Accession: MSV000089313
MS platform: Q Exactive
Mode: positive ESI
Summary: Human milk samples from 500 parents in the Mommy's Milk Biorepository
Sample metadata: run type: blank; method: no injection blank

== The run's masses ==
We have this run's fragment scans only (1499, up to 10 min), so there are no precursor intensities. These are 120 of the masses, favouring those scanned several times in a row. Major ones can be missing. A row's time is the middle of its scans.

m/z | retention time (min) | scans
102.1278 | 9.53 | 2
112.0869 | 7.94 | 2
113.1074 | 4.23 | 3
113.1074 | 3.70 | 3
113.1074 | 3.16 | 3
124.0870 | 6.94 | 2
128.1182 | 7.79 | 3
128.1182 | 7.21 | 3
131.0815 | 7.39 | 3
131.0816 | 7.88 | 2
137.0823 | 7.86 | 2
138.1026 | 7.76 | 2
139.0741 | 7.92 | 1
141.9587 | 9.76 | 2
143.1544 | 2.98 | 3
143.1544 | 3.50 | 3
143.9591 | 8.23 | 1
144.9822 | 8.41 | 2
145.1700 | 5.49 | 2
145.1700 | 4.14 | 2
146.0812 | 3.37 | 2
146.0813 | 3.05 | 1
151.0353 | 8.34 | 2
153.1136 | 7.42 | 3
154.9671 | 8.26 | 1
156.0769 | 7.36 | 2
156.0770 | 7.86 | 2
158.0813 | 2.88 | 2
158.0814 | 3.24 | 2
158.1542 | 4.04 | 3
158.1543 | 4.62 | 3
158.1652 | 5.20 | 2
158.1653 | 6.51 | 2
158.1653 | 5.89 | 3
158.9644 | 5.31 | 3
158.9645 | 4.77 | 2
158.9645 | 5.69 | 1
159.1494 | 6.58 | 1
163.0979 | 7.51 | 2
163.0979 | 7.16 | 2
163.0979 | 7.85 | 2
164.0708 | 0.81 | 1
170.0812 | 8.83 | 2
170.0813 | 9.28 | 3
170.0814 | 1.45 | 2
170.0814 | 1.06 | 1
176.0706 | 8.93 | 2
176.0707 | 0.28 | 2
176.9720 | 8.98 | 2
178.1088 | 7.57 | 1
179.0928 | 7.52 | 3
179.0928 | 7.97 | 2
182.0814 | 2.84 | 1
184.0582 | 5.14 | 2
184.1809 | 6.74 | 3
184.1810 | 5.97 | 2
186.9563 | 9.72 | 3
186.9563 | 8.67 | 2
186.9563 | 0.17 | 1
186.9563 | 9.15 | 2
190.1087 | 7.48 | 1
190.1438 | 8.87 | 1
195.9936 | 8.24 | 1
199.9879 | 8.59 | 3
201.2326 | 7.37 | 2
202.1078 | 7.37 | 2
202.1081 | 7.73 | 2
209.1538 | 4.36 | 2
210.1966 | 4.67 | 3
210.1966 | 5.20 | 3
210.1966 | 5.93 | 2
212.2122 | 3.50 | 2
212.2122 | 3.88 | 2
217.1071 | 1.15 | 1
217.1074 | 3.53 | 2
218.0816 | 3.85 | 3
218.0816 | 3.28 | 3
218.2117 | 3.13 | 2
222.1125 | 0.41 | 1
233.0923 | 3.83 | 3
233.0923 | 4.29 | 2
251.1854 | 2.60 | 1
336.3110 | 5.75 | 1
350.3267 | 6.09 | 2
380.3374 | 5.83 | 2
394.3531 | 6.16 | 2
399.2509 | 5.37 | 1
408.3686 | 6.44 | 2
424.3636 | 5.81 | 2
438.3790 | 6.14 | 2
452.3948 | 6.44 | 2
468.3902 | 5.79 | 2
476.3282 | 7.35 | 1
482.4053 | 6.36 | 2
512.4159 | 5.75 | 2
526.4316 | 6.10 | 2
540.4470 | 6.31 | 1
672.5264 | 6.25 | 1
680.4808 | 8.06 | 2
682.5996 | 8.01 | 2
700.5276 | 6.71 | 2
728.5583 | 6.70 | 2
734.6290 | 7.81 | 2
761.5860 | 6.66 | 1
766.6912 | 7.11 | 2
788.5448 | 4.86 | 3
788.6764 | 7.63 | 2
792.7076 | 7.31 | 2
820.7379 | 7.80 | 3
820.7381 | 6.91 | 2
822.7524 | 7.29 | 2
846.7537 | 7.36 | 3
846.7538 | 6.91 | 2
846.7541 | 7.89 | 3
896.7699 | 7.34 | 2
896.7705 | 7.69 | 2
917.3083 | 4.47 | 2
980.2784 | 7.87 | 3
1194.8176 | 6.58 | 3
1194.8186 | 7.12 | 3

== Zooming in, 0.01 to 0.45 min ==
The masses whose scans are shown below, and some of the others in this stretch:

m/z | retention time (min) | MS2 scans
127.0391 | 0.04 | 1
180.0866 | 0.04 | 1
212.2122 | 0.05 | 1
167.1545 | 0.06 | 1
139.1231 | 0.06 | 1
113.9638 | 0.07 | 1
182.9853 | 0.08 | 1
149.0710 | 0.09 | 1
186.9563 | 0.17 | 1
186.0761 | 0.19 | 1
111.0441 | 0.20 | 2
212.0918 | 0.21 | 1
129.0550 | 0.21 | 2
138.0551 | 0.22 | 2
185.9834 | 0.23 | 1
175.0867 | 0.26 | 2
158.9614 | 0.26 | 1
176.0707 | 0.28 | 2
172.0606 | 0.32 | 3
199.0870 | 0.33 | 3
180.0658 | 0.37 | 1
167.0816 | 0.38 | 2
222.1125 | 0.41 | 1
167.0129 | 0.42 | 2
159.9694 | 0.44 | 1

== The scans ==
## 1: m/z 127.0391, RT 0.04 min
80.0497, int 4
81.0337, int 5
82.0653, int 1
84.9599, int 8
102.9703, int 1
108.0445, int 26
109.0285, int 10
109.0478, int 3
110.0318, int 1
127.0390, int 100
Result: The ion is C6H7O3+.

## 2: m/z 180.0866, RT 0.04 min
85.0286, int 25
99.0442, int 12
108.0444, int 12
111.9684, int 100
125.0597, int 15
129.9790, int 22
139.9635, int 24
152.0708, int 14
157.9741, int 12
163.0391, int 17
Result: Tentative composition C6H14NO5+. Some main peaks are unassigned, so the spectrum may be mixed.

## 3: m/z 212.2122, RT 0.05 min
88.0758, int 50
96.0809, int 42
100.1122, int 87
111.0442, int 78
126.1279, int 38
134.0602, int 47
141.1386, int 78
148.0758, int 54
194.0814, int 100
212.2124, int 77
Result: The ion is C12H26N3+. Another ion of the same compound would help confirm this.

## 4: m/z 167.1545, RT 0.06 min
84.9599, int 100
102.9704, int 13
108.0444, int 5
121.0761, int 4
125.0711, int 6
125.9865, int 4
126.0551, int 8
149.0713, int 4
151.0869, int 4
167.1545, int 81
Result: Tentative composition C10H19N2+. The call may need more than this one scan. Some main peaks are unassigned, so the spectrum may be mixed.

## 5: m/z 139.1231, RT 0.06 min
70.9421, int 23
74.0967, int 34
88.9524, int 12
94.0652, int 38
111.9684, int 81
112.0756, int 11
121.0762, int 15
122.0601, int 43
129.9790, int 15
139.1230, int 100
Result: Tentative composition C8H15N2+. Some main peaks are unassigned, so the spectrum may be mixed.

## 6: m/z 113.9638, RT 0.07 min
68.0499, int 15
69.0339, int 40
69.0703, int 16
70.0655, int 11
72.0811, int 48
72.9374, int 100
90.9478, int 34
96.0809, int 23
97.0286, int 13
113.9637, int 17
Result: Probably not a sample metabolite as such: iron adduct ion, FeC2H4NO+. A better scan would help confirm this. Estimated probability 0.95.

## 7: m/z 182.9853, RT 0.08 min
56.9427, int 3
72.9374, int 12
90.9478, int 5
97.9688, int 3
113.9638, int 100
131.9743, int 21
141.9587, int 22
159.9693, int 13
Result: Likely inorganic or metal-containing ion. Estimated probability 0.80.

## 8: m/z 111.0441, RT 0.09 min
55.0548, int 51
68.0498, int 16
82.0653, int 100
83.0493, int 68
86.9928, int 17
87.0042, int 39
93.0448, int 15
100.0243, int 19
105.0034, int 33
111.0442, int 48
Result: Ion C6H7O2+, likely [M+H]+ of C6H6O2; structure open.

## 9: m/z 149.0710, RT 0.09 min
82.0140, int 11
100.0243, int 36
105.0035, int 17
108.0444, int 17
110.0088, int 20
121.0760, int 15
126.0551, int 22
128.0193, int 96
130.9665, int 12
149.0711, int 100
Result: The ion is C8H9N2O+. A better scan would help confirm this. Some main peaks are unassigned, so the spectrum may be mixed.

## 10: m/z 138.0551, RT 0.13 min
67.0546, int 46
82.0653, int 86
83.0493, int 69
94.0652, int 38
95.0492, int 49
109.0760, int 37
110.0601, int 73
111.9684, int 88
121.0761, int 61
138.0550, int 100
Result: The ion is C7H8NO2+. Estimated probability 0.99.
Peak formulas, by exact mass: 67.0546 = C5H7+ loss of C2HNO2; 82.0653 = C5H8N+ loss of C2O2; 83.0493 = C5H7O+ loss of C2HNO; 94.0652 = C6H8N+ loss of CO2; 95.0492 = C6H7O+ loss of HNCO; 110.0601 = C6H8NO+ loss of CO; 138.0550 = C7H8NO2+ precursor

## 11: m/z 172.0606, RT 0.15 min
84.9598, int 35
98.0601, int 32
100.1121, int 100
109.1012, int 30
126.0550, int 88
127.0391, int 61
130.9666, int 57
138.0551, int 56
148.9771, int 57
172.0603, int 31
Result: The ion is C7H10NO4+. A better scan would help confirm this.

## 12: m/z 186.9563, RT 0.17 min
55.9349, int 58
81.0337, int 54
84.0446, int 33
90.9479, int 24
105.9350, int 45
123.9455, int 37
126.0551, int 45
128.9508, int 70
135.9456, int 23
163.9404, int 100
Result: Likely inorganic or metal-containing ion. Estimated probability 0.80.

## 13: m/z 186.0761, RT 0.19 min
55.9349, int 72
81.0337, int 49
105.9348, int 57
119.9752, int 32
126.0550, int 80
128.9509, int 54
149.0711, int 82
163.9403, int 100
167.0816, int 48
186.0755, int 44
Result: The ion is C8H12NO4+. A better scan would help confirm this. Some main peaks are unassigned, so the spectrum may be mixed.

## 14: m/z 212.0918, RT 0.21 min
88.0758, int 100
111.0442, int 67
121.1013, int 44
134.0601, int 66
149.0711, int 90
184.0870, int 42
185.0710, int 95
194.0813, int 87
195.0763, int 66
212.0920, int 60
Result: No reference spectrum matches. Formula: undetermined. Losses from the precursor: H2O to 194.0813. By mass alone: 111.0442 C6H7O2+, 88.0758 C4H10NO+.

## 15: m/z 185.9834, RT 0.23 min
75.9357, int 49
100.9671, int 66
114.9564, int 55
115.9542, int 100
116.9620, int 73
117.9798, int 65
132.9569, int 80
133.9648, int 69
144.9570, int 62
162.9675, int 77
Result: Likely inorganic or metal-containing ion. Estimated probability 0.80.

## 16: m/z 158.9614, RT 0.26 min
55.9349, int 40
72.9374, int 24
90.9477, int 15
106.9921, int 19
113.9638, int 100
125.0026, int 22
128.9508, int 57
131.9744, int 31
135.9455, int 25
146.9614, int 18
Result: Likely salt cluster ion. Estimated probability 0.80.

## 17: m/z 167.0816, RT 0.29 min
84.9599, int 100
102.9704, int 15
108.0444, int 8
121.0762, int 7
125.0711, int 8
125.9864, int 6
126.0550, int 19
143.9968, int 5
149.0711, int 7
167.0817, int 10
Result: Ion C8H11N2O2+, likely [M+H]+ of C8H10N2O2; structure open. Some main peaks are unassigned, so the spectrum may be mixed.

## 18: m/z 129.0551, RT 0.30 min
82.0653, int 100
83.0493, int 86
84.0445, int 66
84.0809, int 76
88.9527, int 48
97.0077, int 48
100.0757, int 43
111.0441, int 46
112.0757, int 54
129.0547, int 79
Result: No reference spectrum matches. Formula: undetermined. Losses from the precursor: H2O to 111.0441, CH2O2 to 83.0493. By mass alone: 111.0441 C6H7O2+, 84.0445 C4H6NO+, 83.0493 C5H7O+.

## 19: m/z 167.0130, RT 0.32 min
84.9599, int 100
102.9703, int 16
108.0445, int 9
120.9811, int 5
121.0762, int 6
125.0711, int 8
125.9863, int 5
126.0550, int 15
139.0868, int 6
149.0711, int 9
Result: Probably not a sample metabolite as such: calcium adduct ion, CaC5H7N2O2+. Estimated probability 0.65.

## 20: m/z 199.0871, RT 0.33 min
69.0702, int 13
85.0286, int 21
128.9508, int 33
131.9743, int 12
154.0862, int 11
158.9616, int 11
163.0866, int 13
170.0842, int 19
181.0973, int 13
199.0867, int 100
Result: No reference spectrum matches. Formula: undetermined. By mass alone: 69.0702 C5H9+.

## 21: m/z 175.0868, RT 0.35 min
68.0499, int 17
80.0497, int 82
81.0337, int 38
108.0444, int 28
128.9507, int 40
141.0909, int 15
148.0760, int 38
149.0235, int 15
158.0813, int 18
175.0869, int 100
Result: Tentative composition C10H11N2O+. Estimated probability 0.81.
Peak formulas, by exact mass: 68.0499 = C4H6N+; 80.0497 = C5H6N+ loss of C5H5NO; 81.0337 = C5H5O+ loss of C5H6N2; 108.0444 = C6H6NO+ loss of C4H5N; 148.0760 = C9H10NO+ loss of HCN; 175.0869 = C10H11N2O+ precursor

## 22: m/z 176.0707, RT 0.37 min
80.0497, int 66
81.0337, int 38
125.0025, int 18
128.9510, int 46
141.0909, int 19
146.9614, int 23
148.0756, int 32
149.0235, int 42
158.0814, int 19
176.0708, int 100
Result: Tentative composition C10H10NO2+.

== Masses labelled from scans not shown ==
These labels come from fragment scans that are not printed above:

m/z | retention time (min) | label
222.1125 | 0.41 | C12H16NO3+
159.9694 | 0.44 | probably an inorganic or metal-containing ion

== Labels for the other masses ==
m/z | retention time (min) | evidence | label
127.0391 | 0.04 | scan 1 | probably C6H7O3+
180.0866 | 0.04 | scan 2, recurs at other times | tentatively C6H14NO5+ (the spectrum may be mixed) (perhaps background, or a peak's tail)
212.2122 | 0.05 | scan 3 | probably C12H26N3+
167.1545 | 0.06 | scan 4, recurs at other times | tentatively C10H19N2+ (the spectrum may be mixed) (perhaps background, or a peak's tail)
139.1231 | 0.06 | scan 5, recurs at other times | tentatively C8H15N2+ (the spectrum may be mixed) (perhaps background, or a peak's tail)
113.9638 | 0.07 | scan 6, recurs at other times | probably an iron adduct ion (perhaps background, or a peak's tail)
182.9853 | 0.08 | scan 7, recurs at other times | probably an inorganic or metal-containing ion (perhaps background, or a peak's tail)
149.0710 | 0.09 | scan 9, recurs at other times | probably C8H9N2O+ (the spectrum may be mixed) (perhaps background, or a peak's tail)
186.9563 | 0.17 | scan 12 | probably an inorganic or metal-containing ion
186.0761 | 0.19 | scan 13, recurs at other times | probably C8H12NO4+ (the spectrum may be mixed) (perhaps background, or a peak's tail)
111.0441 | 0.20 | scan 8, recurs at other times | probably C6H6O2 [M+H]+ (perhaps background, or a peak's tail)
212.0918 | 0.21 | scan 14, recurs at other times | unassigned (perhaps background, or a peak's tail)
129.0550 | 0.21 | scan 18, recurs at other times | unassigned (perhaps background, or a peak's tail)
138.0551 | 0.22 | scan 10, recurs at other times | C7H8NO2+ (perhaps background, or a peak's tail)
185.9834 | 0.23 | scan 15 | probably an inorganic or metal-containing ion
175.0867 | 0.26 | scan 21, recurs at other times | tentatively C10H11N2O+ (perhaps background, or a peak's tail)
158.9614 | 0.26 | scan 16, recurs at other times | probably a salt cluster ion (perhaps background, or a peak's tail)
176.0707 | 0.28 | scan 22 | tentatively C10H10NO2+
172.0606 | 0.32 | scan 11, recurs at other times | probably C7H10NO4+ (perhaps background, or a peak's tail)
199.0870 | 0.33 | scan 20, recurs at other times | unassigned (perhaps background, or a peak's tail)
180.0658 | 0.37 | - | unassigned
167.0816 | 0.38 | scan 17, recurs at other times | probably C8H10N2O2 [M+H]+ (the spectrum may be mixed) (perhaps background, or a peak's tail)
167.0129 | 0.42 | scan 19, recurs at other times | probably a calcium adduct ion (perhaps background, or a peak's tail)